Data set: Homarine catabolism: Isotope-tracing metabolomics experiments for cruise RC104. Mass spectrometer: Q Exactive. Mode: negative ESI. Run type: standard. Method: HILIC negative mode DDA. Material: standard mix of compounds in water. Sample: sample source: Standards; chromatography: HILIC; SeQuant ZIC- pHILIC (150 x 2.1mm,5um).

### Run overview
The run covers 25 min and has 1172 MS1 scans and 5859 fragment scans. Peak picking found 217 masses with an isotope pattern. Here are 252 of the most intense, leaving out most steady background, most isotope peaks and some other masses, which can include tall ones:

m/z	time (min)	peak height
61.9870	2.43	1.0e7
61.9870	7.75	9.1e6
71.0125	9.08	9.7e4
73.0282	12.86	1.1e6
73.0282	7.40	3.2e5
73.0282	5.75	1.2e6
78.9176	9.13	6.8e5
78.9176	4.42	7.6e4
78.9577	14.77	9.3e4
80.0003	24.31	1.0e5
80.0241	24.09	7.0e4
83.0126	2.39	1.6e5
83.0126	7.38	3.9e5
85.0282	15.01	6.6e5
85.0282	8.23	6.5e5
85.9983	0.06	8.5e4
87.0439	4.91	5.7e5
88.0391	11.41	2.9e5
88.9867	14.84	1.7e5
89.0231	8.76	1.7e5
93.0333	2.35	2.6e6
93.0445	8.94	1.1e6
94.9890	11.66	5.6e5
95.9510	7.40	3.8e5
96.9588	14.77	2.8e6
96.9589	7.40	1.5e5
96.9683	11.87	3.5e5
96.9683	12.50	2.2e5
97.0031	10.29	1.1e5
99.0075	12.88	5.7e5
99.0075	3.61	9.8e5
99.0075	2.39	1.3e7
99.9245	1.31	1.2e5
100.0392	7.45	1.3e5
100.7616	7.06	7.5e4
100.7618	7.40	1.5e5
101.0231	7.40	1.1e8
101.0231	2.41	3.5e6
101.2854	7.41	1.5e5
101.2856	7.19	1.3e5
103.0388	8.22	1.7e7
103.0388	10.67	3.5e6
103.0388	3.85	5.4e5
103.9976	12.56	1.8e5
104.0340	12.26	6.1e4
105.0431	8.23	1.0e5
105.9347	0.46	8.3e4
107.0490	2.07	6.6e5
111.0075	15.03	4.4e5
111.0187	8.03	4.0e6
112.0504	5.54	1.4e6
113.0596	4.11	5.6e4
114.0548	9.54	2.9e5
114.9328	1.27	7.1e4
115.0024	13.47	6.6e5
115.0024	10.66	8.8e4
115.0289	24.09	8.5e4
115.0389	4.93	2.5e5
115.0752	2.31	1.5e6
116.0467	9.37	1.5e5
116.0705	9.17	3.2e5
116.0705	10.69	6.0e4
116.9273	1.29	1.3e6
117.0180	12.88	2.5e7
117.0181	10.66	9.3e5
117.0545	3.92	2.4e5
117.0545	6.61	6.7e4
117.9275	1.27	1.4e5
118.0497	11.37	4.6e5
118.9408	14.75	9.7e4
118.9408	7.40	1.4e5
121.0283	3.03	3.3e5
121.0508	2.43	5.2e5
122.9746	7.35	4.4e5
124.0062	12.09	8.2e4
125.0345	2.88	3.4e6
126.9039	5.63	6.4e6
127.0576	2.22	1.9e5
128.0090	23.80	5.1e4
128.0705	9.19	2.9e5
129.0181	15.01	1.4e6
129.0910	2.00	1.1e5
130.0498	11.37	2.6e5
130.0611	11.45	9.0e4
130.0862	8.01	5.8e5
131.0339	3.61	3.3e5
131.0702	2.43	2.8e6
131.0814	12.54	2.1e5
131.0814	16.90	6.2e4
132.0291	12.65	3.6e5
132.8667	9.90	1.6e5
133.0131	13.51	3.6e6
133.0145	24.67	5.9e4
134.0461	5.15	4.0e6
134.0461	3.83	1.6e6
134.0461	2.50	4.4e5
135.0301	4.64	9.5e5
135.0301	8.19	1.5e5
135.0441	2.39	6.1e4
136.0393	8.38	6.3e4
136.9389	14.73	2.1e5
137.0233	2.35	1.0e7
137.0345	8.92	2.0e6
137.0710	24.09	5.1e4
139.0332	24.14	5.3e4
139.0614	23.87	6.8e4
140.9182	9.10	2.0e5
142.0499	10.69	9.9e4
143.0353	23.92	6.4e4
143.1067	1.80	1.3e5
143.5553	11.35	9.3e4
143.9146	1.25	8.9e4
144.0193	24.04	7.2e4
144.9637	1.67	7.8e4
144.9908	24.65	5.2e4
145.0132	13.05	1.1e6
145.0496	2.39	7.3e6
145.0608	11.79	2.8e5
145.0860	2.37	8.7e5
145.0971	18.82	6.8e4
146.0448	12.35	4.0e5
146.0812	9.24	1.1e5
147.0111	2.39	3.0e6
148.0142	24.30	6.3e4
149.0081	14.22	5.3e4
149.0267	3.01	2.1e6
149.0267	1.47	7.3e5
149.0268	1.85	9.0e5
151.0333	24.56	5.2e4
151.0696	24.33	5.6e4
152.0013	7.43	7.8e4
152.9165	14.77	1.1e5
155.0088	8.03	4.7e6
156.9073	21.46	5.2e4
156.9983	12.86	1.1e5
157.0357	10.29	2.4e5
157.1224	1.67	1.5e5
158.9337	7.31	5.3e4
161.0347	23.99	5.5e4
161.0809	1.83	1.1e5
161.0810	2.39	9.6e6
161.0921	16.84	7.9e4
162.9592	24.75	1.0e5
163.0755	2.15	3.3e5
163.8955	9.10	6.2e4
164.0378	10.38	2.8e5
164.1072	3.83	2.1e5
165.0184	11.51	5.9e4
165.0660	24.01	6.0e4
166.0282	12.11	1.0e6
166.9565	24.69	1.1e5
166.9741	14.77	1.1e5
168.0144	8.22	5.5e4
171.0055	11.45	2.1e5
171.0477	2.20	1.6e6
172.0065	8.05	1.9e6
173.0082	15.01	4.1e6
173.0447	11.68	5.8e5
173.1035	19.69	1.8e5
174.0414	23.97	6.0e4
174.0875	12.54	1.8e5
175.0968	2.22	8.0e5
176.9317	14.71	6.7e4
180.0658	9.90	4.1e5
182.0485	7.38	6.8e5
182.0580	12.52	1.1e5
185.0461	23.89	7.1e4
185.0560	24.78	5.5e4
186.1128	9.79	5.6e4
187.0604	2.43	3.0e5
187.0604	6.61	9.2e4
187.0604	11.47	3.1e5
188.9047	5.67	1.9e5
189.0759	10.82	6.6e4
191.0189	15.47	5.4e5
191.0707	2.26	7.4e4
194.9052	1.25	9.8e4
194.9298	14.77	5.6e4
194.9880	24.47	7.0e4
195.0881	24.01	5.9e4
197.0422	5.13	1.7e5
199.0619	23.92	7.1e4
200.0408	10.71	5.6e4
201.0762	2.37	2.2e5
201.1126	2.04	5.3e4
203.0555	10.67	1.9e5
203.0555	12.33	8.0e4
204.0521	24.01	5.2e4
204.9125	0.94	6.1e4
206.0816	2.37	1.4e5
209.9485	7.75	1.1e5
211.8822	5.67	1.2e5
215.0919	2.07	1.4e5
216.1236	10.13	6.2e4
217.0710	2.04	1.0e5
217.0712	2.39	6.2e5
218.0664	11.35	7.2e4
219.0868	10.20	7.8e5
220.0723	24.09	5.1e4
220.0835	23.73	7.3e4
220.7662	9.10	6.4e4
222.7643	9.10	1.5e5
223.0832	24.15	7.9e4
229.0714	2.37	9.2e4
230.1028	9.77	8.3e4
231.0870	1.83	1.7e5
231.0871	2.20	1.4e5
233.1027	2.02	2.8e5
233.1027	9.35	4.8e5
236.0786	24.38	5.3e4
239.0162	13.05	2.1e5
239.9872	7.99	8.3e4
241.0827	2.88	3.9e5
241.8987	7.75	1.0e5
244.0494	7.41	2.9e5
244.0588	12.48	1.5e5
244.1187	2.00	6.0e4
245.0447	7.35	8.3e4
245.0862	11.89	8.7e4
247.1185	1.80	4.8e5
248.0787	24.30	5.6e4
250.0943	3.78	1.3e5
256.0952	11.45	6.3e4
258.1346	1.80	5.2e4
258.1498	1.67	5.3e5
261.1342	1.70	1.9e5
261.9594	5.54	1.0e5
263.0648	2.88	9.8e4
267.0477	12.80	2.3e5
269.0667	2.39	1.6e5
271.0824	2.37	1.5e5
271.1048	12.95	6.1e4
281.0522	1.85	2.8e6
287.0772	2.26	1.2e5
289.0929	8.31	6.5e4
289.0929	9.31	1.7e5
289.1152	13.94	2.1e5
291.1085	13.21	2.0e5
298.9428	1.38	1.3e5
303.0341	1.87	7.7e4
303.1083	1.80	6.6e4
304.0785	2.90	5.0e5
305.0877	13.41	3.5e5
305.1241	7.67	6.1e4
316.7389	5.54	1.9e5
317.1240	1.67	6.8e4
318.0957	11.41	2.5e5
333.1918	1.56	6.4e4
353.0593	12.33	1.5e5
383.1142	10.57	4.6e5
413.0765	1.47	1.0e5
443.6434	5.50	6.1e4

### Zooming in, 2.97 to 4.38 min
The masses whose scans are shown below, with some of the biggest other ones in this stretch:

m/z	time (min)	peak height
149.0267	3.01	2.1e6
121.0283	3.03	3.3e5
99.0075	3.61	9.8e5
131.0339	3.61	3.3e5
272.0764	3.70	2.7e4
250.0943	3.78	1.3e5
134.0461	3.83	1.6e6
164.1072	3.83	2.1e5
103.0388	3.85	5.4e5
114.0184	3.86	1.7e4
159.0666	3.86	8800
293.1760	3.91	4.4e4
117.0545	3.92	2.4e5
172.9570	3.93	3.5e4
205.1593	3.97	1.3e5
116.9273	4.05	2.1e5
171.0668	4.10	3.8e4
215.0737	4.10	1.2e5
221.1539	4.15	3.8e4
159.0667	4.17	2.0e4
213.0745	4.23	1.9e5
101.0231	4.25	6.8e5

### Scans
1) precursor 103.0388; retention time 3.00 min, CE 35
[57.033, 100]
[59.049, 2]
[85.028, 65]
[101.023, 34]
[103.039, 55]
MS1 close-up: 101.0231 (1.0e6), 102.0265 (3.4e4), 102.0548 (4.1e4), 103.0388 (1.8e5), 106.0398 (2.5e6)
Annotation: Ion formula C4H7O3-; adduct and structure open. Confidence 0.92.
Fragment ions:
103.039 C4H7O3- precursor
85.028 C4H5O2- loss of H2O
57.033 C3H5O- loss of CH2O2

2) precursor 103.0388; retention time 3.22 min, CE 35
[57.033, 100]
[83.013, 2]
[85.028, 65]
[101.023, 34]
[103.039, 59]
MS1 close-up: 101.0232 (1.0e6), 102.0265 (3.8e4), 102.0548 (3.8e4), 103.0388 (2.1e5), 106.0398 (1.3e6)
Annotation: Ion formula C4H7O3-; adduct and structure open. Confidence 0.92.
Fragment ions:
103.039 C4H7O3- precursor
85.028 C4H5O2- loss of H2O
57.033 C3H5O- loss of CH2O2

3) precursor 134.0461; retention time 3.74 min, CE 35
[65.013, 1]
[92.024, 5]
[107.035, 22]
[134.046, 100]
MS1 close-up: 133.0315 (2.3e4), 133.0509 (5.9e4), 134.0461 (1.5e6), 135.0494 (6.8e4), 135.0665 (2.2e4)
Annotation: Likely Adenine, Nc1nc[nH]c2ncnc1-2 (C5H5N5, [M-H]-). This scan alone may not settle the call. Confidence 0.86.
Structure candidates for C5H5N5 [M-H]-, most likely first:
Adenine, Nc1nc[nH]c2ncnc1-2, p=0.86
other, p=0.14
Fragment ions:
134.046 C5H4N5- precursor
107.035 C4H3N4- loss of HCN
92.024 C4H2N3- loss of CH2N2
65.013 C3HN2- loss of C2H3N3

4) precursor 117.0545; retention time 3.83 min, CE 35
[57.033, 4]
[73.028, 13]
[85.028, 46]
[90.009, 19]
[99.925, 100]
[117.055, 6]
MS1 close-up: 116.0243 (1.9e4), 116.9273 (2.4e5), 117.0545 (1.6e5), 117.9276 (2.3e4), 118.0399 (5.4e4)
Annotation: Ion formula probably C5H9O3-. The spectrum may be mixed.

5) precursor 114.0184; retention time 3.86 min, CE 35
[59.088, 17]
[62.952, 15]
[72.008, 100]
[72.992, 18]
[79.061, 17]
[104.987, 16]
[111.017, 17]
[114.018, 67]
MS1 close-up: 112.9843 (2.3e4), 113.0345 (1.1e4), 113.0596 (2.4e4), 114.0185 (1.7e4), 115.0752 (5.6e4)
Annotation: Neutral losses: C2H2O to 72.008. By mass alone: 72.992 C2HO3-, 72.008 C2H2NO2-.

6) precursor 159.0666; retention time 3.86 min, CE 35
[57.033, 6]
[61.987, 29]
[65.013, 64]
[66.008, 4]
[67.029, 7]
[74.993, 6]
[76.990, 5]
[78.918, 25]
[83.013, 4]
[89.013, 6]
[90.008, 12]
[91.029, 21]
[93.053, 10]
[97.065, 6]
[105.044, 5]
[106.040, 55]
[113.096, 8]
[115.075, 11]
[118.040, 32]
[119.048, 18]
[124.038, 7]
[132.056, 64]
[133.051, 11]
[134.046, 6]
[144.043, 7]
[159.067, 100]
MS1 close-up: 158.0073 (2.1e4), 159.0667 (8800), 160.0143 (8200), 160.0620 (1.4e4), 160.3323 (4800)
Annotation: Ion formula C8H7N4-; adduct and structure open. Confidence 0.91.
Fragment ions:
159.067 C8H7N4- precursor
144.043 C7H4N4-•
133.051 C6H5N4- loss of C2H2
132.056 C7H6N3- loss of HCN
119.048 C6H5N3-•
118.040 C6H4N3- loss of C2H3N
106.040 C5H4N3- loss of C3H3N
105.044 C6H5N2- loss of C2H2N2
91.029 C5H3N2- loss of C3H4N2
90.008 C4N3- loss of C4H7N
67.029 C3H3N2- loss of C5H4N2
65.013 C3HN2- loss of C5H6N2

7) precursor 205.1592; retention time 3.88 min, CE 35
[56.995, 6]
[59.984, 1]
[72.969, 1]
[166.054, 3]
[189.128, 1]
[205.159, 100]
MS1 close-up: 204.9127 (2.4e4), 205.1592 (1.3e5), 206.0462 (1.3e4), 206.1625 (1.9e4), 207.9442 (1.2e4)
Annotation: Ion formula probably C14H21O-. May be an in-source fragment.

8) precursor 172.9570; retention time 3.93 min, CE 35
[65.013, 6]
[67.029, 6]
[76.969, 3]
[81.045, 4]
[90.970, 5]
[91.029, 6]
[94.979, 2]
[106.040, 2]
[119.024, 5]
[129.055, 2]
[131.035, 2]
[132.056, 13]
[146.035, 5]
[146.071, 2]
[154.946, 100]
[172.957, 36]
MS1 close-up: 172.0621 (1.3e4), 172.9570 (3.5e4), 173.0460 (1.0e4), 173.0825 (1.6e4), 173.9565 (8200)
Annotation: Tentative formulas, best first: C5H2ClN2OS- 0.08.

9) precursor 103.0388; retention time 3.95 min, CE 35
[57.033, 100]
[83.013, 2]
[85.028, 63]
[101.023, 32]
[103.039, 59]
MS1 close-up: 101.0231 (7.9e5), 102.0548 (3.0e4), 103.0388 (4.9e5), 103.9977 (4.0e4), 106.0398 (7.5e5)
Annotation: Ion formula C4H7O3-; adduct and structure open. Confidence 0.92.
Fragment ions:
103.039 C4H7O3- precursor
85.028 C4H5O2- loss of H2O
57.033 C3H5O- loss of CH2O2

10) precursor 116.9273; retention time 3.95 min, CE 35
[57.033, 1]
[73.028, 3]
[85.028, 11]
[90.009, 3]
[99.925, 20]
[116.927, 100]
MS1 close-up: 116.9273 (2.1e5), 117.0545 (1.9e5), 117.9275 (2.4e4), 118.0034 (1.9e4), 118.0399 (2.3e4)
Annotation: Unassigned. The spectrum may be mixed.

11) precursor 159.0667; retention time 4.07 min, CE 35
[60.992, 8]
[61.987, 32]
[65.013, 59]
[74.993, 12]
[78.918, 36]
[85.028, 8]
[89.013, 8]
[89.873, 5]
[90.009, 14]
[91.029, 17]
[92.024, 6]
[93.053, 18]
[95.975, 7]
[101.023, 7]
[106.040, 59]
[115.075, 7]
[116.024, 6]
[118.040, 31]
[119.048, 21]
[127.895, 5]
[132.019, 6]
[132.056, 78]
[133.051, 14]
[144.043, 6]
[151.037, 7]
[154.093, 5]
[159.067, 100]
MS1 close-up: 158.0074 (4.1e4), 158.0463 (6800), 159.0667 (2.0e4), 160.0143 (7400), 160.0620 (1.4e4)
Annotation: Ion formula C8H7N4-; adduct and structure open. Confidence 0.91.
Fragment ions:
159.067 C8H7N4- precursor
133.051 C6H5N4- loss of C2H2
132.056 C7H6N3- loss of HCN
119.048 C6H5N3-•
118.040 C6H4N3- loss of C2H3N
106.040 C5H4N3- loss of C3H3N
92.024 C4H2N3- loss of C4H5N
91.029 C5H3N2- loss of C3H4N2
90.009 C4N3- loss of C4H7N
65.013 C3HN2- loss of C5H6N2

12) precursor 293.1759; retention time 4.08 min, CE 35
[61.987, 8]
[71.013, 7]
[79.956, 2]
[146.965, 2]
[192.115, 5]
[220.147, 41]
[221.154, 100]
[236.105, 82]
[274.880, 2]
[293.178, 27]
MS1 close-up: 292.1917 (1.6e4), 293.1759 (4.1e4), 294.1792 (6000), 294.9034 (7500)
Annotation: Ion formula C17H25O4-; adduct and structure open. This scan alone may not settle the call.

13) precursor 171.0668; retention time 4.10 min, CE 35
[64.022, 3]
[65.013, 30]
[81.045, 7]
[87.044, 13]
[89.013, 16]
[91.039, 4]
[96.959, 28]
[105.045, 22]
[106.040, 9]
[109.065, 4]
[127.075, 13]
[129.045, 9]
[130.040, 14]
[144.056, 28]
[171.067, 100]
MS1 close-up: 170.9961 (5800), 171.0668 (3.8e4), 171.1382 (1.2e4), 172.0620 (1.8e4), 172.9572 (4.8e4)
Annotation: Ion formula probably C9H7N4-. The call may need more than this one scan. Confidence 0.80.
Fragment ions:
171.067 C9H7N4- precursor
144.056 C8H6N3- loss of HCN
130.040 C7H4N3- loss of C2H3N
129.045 C8H5N2- loss of CH2N2
106.040 C5H4N3- loss of C4H3N
105.045 C6H5N2- loss of C3H2N2
65.013 C3HN2-

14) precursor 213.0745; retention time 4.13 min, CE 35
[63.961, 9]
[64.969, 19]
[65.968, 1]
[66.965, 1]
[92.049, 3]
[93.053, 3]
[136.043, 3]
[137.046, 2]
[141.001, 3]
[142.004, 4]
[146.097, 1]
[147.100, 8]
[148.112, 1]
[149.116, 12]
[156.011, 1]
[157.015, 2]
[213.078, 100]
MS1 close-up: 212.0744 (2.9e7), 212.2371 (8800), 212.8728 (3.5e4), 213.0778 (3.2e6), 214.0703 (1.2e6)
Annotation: By mass alone: 92.049 C6H6N-. The spectrum may be mixed.

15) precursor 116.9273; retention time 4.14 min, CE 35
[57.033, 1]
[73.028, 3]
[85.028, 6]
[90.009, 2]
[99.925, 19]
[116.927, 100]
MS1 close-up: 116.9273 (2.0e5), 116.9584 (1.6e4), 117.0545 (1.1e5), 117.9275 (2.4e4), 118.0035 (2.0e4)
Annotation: Not annotated.

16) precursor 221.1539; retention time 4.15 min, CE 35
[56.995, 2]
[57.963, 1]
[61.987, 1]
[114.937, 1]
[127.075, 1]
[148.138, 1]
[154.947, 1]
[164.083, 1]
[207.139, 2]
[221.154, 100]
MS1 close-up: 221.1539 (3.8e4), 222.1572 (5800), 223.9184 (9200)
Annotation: Ion formula C14H21O2-; adduct and structure open. This scan alone may not settle the call.

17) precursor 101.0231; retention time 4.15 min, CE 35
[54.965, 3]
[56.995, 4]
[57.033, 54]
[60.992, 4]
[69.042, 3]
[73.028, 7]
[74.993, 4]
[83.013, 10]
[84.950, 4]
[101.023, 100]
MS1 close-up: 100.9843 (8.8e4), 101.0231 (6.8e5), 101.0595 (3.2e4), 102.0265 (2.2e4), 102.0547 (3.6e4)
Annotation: Ion formula C4H5O3-; adduct and structure open. Confidence 0.92.
Fragment ions:
101.023 C4H5O3- precursor
83.013 C4H3O2- loss of H2O
73.028 C3H5O2- loss of CO
60.992 CHO3- loss of C3H4
57.033 C3H5O- loss of CO2

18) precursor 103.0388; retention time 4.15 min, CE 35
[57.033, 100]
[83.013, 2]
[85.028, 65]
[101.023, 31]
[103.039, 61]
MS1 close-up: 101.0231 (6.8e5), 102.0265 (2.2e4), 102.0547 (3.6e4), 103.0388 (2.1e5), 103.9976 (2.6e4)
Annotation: Ion formula C4H7O3-; adduct and structure open. Confidence 0.92.
Fragment ions:
103.039 C4H7O3- precursor
85.028 C4H5O2- loss of H2O
57.033 C3H5O- loss of CH2O2

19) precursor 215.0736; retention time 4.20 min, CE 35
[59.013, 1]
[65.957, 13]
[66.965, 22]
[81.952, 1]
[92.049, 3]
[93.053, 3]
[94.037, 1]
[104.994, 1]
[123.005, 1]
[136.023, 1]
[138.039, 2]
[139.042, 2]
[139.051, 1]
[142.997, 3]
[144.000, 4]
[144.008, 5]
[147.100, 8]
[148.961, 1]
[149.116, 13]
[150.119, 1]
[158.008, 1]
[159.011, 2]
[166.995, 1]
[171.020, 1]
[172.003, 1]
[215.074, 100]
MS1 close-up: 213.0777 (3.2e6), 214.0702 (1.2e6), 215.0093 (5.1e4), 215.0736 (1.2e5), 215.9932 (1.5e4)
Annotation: No confident match or formula.

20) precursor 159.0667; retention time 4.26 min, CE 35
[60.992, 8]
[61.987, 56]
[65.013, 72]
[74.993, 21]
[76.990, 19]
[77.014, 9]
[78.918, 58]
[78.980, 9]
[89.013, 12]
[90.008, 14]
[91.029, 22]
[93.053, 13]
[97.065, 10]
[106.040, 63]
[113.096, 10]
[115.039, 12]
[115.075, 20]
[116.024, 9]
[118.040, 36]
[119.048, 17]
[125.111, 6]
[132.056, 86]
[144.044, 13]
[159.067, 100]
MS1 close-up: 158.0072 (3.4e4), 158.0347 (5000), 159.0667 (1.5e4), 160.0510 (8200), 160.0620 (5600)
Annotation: Ion formula C8H7N4-; adduct and structure open. Confidence 0.91.
Fragment ions:
159.067 C8H7N4- precursor
144.044 C7H4N4-•
132.056 C7H6N3- loss of HCN
119.048 C6H5N3-•
118.040 C6H4N3- loss of C2H3N
106.040 C5H4N3- loss of C3H3N
91.029 C5H3N2- loss of C3H4N2
90.008 C4N3- loss of C4H7N
77.014 C4HN2- loss of C4H6N2
65.013 C3HN2- loss of C5H6N2

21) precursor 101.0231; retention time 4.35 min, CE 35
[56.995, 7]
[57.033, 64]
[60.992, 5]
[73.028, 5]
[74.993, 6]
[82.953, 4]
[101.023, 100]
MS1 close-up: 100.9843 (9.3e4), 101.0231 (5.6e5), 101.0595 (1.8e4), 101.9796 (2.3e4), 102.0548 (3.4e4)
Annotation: Ion formula C4H5O3-; adduct and structure open. Confidence 0.92.
Fragment ions:
101.023 C4H5O3- precursor
73.028 C3H5O2- loss of CO
60.992 CHO3- loss of C3H4
57.033 C3H5O- loss of CO2

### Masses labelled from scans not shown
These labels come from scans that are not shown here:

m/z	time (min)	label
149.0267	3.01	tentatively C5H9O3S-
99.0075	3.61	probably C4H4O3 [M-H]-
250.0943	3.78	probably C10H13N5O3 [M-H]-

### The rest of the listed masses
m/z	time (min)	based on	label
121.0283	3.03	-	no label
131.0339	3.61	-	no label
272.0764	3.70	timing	probably [M+Na-2H]- of the molecule that gives 250.0943 (C10H13N5O3)
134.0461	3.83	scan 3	likely Adenine, C5H5N5 [M-H]-
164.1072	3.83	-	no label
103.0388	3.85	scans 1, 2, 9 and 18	C4H7O3-
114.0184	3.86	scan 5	no label
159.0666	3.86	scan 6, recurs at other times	C8H7N4- (perhaps background, or a peak's tail)
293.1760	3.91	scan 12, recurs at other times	probably C17H25O4- (perhaps background, or a peak's tail)
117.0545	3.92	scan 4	tentatively C5H9O3- (the spectrum may be mixed)
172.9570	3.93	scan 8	no label
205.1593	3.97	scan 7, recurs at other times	tentatively C14H21O- (perhaps background, or a peak's tail)
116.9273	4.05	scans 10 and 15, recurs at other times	no label (perhaps background, or a peak's tail)
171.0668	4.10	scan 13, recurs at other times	tentatively C9H7N4- (perhaps background, or a peak's tail)
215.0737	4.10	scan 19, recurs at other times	no label (perhaps background, or a peak's tail)
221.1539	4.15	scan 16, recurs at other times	probably C14H21O2- (perhaps background, or a peak's tail)
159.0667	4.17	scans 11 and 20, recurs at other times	C8H7N4- (perhaps background, or a peak's tail)
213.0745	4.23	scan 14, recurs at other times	no label (perhaps background, or a peak's tail)
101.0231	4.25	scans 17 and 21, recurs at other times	C4H5O3- (perhaps background, or a peak's tail)

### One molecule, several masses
- At 3.78 min, 2 masses probably come from one molecule, C10H13N5O3: 250.0943 [M-H]- and 272.0764 [M+Na-2H]-.